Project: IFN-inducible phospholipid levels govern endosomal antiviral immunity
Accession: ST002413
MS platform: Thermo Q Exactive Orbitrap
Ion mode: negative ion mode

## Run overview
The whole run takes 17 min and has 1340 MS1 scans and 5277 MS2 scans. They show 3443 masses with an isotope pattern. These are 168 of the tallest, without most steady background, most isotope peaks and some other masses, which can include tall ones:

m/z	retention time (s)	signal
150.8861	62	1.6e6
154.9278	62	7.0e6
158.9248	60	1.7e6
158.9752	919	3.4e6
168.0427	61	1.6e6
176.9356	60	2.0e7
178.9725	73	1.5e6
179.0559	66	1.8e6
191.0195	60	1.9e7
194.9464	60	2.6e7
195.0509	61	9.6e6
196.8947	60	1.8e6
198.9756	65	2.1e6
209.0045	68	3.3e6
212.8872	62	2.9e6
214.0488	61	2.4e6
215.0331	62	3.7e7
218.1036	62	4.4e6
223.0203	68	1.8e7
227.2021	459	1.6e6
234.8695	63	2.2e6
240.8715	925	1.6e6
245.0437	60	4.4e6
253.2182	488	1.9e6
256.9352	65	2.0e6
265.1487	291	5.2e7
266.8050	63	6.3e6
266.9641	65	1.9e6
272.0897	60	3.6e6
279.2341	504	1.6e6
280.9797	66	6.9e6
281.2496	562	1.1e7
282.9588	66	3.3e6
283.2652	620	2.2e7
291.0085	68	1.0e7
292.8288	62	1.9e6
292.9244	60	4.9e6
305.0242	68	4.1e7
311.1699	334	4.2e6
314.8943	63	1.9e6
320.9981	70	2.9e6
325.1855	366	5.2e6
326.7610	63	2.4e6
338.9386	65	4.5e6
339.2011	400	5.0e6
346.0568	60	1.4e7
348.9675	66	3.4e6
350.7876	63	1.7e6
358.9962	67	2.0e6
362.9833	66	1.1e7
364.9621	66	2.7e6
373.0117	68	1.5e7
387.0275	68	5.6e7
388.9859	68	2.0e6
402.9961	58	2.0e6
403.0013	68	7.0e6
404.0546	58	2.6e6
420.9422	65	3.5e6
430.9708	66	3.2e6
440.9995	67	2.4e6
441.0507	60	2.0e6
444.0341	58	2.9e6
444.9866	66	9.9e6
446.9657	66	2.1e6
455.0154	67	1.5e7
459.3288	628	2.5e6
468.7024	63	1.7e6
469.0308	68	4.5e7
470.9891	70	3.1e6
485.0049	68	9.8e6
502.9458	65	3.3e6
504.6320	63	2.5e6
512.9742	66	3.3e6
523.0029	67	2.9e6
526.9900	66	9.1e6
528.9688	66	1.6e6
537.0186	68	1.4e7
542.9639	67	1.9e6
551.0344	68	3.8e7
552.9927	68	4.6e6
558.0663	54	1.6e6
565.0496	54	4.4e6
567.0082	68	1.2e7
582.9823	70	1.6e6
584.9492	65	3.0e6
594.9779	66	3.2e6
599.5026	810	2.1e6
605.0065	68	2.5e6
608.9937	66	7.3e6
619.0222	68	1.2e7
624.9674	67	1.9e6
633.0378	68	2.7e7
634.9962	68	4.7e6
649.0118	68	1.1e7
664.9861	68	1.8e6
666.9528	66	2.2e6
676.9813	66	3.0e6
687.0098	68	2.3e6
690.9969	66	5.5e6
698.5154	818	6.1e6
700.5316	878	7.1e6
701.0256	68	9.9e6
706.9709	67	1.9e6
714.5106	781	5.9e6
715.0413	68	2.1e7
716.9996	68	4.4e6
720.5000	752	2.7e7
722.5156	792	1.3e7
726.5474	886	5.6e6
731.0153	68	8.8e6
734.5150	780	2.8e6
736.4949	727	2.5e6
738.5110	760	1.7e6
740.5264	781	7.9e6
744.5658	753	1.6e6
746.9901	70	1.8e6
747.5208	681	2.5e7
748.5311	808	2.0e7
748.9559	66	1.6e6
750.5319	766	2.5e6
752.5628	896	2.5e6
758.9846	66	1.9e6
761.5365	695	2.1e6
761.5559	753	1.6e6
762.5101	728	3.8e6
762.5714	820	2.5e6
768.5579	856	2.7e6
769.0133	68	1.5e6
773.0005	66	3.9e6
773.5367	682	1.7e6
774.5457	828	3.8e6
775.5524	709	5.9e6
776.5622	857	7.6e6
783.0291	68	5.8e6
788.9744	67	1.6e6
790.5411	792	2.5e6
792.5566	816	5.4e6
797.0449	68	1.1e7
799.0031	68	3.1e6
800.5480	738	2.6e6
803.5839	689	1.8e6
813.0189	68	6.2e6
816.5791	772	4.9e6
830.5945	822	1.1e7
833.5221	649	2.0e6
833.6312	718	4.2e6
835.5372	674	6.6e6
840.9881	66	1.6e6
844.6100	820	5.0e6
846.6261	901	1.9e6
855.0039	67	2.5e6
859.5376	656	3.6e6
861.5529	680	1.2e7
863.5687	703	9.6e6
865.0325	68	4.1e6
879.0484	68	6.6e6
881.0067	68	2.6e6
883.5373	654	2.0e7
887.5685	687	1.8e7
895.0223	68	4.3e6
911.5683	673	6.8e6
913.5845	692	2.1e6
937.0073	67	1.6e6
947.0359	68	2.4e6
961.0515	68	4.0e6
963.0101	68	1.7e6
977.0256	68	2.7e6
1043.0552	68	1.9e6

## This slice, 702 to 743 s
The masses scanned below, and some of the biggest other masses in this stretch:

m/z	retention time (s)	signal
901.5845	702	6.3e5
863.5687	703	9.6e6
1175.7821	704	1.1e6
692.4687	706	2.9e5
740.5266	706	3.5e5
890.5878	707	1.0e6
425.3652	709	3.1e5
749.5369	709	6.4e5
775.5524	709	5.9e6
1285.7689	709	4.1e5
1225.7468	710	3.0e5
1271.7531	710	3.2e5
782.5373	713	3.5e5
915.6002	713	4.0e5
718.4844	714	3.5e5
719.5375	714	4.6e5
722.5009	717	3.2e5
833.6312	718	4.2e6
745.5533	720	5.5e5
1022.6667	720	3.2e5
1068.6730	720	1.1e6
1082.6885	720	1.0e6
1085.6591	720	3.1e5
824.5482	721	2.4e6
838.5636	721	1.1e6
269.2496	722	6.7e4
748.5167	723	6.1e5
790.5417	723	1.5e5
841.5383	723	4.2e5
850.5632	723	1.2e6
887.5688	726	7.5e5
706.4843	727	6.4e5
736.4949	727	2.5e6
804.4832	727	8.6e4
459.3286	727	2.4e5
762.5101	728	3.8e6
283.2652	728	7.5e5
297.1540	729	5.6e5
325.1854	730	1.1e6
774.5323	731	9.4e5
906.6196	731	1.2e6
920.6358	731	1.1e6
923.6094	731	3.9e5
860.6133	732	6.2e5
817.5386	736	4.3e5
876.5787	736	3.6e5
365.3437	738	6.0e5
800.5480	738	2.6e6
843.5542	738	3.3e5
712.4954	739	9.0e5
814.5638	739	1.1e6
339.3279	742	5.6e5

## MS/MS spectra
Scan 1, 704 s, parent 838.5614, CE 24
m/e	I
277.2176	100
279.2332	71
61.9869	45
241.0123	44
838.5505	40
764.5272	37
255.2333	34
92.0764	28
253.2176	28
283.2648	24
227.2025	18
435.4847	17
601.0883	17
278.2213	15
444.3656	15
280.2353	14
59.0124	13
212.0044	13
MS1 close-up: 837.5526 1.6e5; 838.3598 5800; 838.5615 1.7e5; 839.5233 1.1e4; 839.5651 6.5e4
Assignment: phosphatidylcholine; PC 18:2_18:3; C44H78NO8P; [M+CH3COO]-.
Peak formulas, by exact mass: m/z 764.5272 C43H75NO8P-; m/z 444.3656 C32H46N-; m/z 283.2648 C18H35O2-; m/z 279.2332 C18H31O2-; m/z 277.2176 C18H29O2-; m/z 255.2333 C16H31O2-; m/z 253.2176 C16H29O2-; m/z 241.0123 C6H10O8P-; m/z 227.2025 C14H27O2-

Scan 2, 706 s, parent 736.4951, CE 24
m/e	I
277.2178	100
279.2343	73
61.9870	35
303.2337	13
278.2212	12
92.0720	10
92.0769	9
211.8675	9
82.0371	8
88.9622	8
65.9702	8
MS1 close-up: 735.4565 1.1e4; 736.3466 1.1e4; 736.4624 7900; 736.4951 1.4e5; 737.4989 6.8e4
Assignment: Tentative composition C41H71NO8P-. Confidence 0.77.
Peak formulas, by exact mass: m/z 303.2337 C20H31O2-; m/z 279.2343 C18H31O2-; m/z 277.2178 C18H29O2-; m/z 92.0720 C3H10NO2-

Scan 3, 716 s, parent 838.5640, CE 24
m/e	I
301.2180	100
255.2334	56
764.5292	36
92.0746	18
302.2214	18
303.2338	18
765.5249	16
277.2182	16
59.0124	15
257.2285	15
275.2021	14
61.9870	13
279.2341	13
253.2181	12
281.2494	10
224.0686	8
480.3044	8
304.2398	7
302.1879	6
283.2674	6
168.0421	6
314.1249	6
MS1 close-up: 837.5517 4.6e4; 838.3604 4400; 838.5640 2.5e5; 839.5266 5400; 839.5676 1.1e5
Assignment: Level 3: PC 16:0_20:5 | C44H78NO8P | [M+CH3COO]-.
Peak formulas, by exact mass: m/z 314.1249 C14H20NO7-; m/z 303.2338 C20H31O2-; m/z 301.2180 C20H29O2-; m/z 281.2494 C18H33O2-; m/z 279.2341 C18H31O2-; m/z 277.2182 C18H29O2-; m/z 275.2021 C18H27O2-; m/z 257.2285 C19H29-; m/z 255.2334 C16H31O2-; m/z 253.2181 C16H29O2-

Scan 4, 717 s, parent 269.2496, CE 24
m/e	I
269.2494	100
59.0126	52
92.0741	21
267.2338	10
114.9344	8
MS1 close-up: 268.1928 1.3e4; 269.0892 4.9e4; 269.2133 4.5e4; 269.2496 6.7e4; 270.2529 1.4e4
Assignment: Tentative composition C17H33O2-. The spectrum may be mixed.

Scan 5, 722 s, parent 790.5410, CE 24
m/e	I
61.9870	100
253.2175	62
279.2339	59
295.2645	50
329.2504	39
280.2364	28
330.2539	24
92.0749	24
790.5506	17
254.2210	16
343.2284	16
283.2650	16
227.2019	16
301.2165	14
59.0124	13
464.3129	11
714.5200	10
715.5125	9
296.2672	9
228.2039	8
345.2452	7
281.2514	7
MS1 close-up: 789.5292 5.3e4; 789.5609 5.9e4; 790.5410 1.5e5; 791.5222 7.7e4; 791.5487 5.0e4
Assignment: Tentative composition C45H77NO8P-. This ion alone may not settle the call. Confidence 0.54.
Peak formulas, by exact mass: m/z 345.2452 C22H33O3-; m/z 343.2284 C22H31O3-; m/z 295.2645 C19H35O2-; m/z 283.2650 C18H35O2-; m/z 279.2339 C18H31O2-; m/z 253.2175 C16H29O2-; m/z 227.2019 C14H27O2-

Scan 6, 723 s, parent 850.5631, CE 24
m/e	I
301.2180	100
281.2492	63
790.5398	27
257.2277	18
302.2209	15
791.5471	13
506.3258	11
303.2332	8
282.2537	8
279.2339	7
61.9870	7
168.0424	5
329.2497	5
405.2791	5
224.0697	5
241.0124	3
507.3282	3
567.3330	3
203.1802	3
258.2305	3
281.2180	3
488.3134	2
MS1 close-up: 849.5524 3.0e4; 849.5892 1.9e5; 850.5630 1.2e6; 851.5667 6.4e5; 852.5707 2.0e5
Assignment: PC 18:1_20:5, C46H80NO8P, [M+HCOO]-; phosphatidylcholine by its class-specific fragments.
Peak formulas, by exact mass: m/z 791.5471 C45H78NO8P-•; m/z 790.5398 C45H77NO8P-; m/z 506.3258 C25H49NO7P-; m/z 405.2791 C21H42O5P-; m/z 329.2497 C22H33O2-; m/z 303.2332 C20H31O2-; m/z 301.2180 C20H29O2-; m/z 281.2492 C18H33O2-; m/z 279.2339 C18H31O2-; m/z 257.2277 C19H29-; m/z 224.0697 C7H15NO5P-

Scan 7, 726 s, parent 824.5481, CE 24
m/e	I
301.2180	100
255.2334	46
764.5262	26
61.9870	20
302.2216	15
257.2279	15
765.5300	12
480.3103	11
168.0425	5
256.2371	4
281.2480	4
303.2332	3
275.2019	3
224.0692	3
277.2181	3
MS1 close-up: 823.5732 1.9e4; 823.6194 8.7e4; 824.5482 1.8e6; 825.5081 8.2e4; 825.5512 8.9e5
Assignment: This mass peaks at the same time as that of scan 1, and together they fit one molecule, C44H78NO8P, as [M+CH3COO]- there and [M+HCOO]- here. Fragments are those of a phosphatidylcholine. Mass fits PC 16:0_20:5, C44H78NO8P, as [M+HCOO]-.
Peak formulas, by exact mass: m/z 764.5262 C43H75NO8P-; m/z 480.3103 C23H47NO7P-; m/z 301.2180 C20H29O2-; m/z 257.2279 C19H29-; m/z 255.2334 C16H31O2-; m/z 168.0425 C4H11NO4P-

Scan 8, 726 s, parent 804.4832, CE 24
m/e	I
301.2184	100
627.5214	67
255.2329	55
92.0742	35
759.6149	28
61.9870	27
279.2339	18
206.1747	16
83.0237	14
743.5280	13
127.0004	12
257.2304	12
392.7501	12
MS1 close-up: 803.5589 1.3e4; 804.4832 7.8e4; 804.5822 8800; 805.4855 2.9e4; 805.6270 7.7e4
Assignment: Tentative composition C42H72NNaO10P-. This ion alone may not settle the call.

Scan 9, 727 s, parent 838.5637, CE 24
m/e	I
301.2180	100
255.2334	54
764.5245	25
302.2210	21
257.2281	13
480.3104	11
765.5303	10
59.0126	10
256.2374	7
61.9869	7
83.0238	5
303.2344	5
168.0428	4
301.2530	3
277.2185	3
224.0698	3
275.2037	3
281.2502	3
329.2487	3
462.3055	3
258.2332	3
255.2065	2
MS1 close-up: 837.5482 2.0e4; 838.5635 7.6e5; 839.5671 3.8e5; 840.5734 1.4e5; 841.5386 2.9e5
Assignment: The fragments point to phosphatidylcholine: PC 16:0_20:5, C44H78NO8P, [M+CH3COO]-.
Peak formulas, by exact mass: m/z 764.5245 C43H75NO8P-; m/z 480.3104 C23H47NO7P-; m/z 303.2344 C20H31O2-; m/z 301.2180 C20H29O2-; m/z 257.2281 C19H29-; m/z 255.2334 C16H31O2-; m/z 168.0428 C4H11NO4P-

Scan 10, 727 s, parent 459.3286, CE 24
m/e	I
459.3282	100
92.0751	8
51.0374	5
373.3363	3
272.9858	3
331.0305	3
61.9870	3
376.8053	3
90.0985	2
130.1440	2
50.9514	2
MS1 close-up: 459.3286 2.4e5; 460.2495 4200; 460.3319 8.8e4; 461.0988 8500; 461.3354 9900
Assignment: The ion is C32H43O2-. May be an in-source fragment.

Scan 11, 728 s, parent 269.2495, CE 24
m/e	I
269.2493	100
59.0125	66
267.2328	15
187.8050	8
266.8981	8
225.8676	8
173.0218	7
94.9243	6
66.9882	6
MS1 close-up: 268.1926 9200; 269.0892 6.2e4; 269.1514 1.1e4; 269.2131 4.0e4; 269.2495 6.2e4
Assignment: Tentative composition C17H33O2-. The spectrum may be mixed.

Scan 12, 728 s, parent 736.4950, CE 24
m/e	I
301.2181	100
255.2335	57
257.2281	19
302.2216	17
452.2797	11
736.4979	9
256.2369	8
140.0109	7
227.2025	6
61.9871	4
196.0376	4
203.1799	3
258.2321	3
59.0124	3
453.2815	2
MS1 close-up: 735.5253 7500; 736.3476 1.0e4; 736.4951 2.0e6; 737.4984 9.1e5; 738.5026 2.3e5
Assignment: [M-H]- of PE 16:0_20:5, C41H72NO8P (rule-based lipid annotation).
Peak formulas, by exact mass: m/z 736.4979 C41H71NO8P- (precursor); m/z 452.2797 C21H43NO7P-; m/z 301.2181 C20H29O2-; m/z 257.2281 C19H29-; m/z 255.2335 C16H31O2-; m/z 227.2025 C14H27O2-

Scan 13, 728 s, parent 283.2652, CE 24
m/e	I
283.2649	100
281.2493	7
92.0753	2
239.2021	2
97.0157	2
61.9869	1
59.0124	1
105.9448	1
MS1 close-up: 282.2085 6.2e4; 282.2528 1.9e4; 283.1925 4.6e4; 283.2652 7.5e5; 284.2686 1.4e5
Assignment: The ion is C18H35O2-. May be an in-source fragment.

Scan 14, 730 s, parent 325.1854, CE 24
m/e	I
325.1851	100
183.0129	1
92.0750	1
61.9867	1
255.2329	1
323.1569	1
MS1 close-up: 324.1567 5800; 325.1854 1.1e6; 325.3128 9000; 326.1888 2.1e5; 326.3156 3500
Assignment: The ion is C18H29O3S-.

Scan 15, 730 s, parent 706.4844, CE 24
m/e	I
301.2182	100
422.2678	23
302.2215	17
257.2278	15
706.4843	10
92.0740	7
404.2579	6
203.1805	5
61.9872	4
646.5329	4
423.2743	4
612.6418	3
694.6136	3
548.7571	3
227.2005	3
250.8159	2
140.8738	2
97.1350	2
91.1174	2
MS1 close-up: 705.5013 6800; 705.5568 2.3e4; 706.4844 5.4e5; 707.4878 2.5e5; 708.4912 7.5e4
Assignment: Tentative composition C40H69NO7P-.
Peak formulas, by exact mass: m/z 706.4843 C40H69NO7P- (precursor); m/z 422.2678 C20H41NO6P-; m/z 404.2579 C20H39NO5P-; m/z 301.2182 C20H29O2-; m/z 257.2278 C19H29-; m/z 203.1805 C15H23-

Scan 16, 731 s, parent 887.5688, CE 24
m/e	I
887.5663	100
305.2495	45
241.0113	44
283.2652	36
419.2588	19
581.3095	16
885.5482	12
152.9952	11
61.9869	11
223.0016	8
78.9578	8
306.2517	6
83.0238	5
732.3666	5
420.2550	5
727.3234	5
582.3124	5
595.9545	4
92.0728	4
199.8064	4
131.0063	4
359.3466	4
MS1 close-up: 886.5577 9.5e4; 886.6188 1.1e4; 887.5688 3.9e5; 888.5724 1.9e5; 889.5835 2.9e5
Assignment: Fragments are those of a phosphatidylinositol. Mass fits PI 18:0_20:3, C47H85O13P, as [M-H]-.
Peak formulas, by exact mass: m/z 887.5663 C47H84O13P- (precursor); m/z 581.3095 C27H50O11P-; m/z 305.2495 C20H33O2-; m/z 283.2652 C18H35O2-; m/z 223.0016 C6H8O7P-; m/z 152.9952 C3H6O5P-

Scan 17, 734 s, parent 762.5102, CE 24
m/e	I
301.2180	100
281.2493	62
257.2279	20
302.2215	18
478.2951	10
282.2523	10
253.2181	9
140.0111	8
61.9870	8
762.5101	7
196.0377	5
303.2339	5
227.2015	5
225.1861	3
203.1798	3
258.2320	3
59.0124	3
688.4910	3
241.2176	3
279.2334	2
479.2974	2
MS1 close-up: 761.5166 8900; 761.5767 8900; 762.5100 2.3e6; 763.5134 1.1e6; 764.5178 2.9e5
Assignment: Level 3: PE 18:1_20:5 | C43H74NO8P | [M-H]-.
Peak formulas, by exact mass: m/z 762.5101 C43H73NO8P- (precursor); m/z 478.2951 C23H45NO7P-; m/z 303.2339 C20H31O2-; m/z 301.2180 C20H29O2-; m/z 281.2493 C18H33O2-; m/z 257.2279 C19H29-; m/z 253.2181 C16H29O2-; m/z 227.2015 C14H27O2-; m/z 196.0377 C5H11NO5P-

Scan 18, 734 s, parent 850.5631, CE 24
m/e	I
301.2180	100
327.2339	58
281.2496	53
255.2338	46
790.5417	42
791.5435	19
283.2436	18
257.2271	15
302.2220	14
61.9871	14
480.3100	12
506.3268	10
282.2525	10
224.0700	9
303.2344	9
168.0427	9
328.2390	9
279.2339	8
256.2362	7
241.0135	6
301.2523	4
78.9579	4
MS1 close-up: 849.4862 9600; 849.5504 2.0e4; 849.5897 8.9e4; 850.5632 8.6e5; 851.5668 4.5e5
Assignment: PC 38:6, C46H80NO8P, [M+HCOO]-; phosphatidylcholine by its class-specific fragments.
Peak formulas, by exact mass: m/z 790.5417 C45H77NO8P-; m/z 506.3268 C25H49NO7P-; m/z 480.3100 C23H47NO7P-; m/z 327.2339 C22H31O2-; m/z 303.2344 C20H31O2-; m/z 301.2180 C20H29O2-; m/z 283.2436 C21H31-; m/z 281.2496 C18H33O2-; m/z 279.2339 C18H31O2-; m/z 257.2271 C19H29-; m/z 255.2338 C16H31O2-; m/z 224.0700 C7H15NO5P-; m/z 168.0427 C4H11NO4P-

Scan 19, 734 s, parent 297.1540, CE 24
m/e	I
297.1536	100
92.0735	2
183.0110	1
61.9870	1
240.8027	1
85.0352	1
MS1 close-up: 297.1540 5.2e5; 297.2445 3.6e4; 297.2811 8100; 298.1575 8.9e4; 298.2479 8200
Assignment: The ion is C16H25O3S-. A better scan would help confirm this.

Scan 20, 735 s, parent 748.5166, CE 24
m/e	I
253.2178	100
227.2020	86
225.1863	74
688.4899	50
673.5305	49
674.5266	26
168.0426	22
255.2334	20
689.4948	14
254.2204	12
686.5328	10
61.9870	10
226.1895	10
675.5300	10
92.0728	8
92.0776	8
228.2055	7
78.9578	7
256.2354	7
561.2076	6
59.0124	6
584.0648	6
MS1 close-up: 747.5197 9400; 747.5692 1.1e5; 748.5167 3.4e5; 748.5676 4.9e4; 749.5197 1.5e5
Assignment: PC 14:0_16:1, C38H74NO8P, [M+HCOO]-; phosphatidylcholine by its class-specific fragments.
Peak formulas, by exact mass: m/z 255.2334 C16H31O2-; m/z 253.2178 C16H29O2-; m/z 227.2020 C14H27O2-; m/z 225.1863 C14H25O2-; m/z 168.0426 C4H11NO4P-; m/z 92.0728 C3H10NO2-

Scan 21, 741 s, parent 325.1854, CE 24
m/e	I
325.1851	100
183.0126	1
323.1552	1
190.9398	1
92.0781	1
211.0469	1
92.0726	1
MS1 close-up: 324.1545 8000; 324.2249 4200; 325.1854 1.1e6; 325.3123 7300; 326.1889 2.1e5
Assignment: Ion C18H29O3S-, likely [M-H]- of C18H30O3S; structure open.

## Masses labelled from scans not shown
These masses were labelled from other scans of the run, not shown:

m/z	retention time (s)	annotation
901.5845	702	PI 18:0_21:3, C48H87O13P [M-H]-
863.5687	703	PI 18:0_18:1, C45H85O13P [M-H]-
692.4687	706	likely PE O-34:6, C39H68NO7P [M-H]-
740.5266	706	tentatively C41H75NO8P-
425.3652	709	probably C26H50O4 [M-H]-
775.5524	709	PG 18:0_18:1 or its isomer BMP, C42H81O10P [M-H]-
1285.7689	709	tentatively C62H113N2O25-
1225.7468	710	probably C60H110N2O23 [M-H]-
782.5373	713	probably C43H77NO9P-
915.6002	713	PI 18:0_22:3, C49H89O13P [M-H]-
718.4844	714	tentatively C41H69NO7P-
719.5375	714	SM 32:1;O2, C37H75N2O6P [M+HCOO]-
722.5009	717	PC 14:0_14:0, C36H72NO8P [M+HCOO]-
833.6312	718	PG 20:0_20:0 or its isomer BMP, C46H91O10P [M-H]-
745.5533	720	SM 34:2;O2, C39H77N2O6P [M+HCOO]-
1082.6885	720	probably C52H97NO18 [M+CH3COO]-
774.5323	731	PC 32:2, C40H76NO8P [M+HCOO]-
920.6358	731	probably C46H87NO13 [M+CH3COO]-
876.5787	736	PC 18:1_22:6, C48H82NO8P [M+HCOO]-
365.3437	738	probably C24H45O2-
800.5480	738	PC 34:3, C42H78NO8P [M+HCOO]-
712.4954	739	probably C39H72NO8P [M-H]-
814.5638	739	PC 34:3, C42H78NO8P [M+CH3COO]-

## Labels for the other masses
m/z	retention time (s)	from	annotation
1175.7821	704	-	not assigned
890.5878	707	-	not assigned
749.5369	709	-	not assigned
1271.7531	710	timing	probably [M+HCOO]- of the molecule that gives 1225.7468 (C60H110N2O23)
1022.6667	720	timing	probably [M-H]- of the molecule that gives 1082.6885 (C52H97NO18)
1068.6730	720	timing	probably [M+HCOO]- of the molecule that gives 1082.6885 (C52H97NO18)
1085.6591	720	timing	probably [M+NO3]- of the molecule that gives 1082.6885 (C52H97NO18)
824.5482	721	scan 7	PC 16:0_20:5, C44H78NO8P [M+HCOO]-
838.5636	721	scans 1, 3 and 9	PC 18:2_18:3, C44H78NO8P [M+CH3COO]-
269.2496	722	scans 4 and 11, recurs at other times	tentatively C17H33O2- (the spectrum may be mixed) (perhaps background, or a peak's tail)
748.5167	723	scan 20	PC 14:0_16:1, C38H74NO8P [M+HCOO]-
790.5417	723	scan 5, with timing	C45H77NO8P-, probably an in-source fragment of the molecule that gives 850.5632 (PC 18:1_20:5)
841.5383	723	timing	probably [M+NO3]- of the molecule that gives 824.5482 (PC 16:0_20:5)
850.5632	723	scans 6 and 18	PC 18:1_20:5, C46H80NO8P [M+HCOO]-
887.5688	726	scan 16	PI 18:0_20:3, C47H85O13P [M-H]-
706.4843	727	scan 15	tentatively C40H69NO7P-
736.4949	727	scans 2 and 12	PE 16:0_20:5, C41H72NO8P [M-H]-
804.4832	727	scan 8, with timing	probably [M-H+HCOONa]- of the molecule that gives 736.4949 (PE 16:0_20:5)
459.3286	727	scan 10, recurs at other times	probably C32H43O2- (perhaps background, or a peak's tail)
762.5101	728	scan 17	PE 18:1_20:5, C43H74NO8P [M-H]-
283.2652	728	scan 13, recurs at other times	probably C18H35O2- (perhaps background, or a peak's tail)
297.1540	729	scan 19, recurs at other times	probably C16H25O3S- (perhaps background, or a peak's tail)
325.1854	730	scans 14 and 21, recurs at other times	probably C18H30O3S [M-H]- (perhaps background, or a peak's tail)
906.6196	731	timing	probably [M+HCOO]- of the molecule that gives 920.6358 (C46H87NO13)
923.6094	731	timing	probably [M+NO3]- of the molecule that gives 920.6358 (C46H87NO13)
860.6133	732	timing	probably [M-H]- of the molecule that gives 920.6358 (C46H87NO13)
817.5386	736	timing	probably [M+NO3]- of the molecule that gives 800.5480 (PC 34:3)
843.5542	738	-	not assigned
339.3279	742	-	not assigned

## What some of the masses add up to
- At 710 s, 2 masses probably come from one molecule, C60H110N2O23: 1225.7468 [M-H]- and 1271.7531 [M+HCOO]-.
- At 720 s, 4 masses probably come from one molecule, C52H97NO18: 1082.6885 [M+CH3COO]-, 1022.6667 [M-H]-, 1068.6730 [M+HCOO]- and 1085.6591 [M+NO3]-.
- At 721 s, 2 masses probably come from one molecule, PC 16:0_20:5 (C44H78NO8P): 824.5482 [M+HCOO]- and 841.5383 [M+NO3]-.
- At 723 s, 2 masses probably come from one molecule, PC 18:1_20:5 (C46H80NO8P): 850.5632 [M+HCOO]- and 790.5417 fragment.
- At 727 s, 2 masses probably come from one molecule, PE 16:0_20:5 (C41H72NO8P): 736.4949 [M-H]- and 804.4832 [M-H+HCOONa]-.
- At 731 s, 4 masses probably come from one molecule, C46H87NO13: 920.6358 [M+CH3COO]-, 860.6133 [M-H]-, 906.6196 [M+HCOO]- and 923.6094 [M+NO3]-.
- At 738 s, 2 masses probably come from one molecule, PC 34:3 (C42H78NO8P): 800.5480 [M+HCOO]- and 817.5386 [M+NO3]-.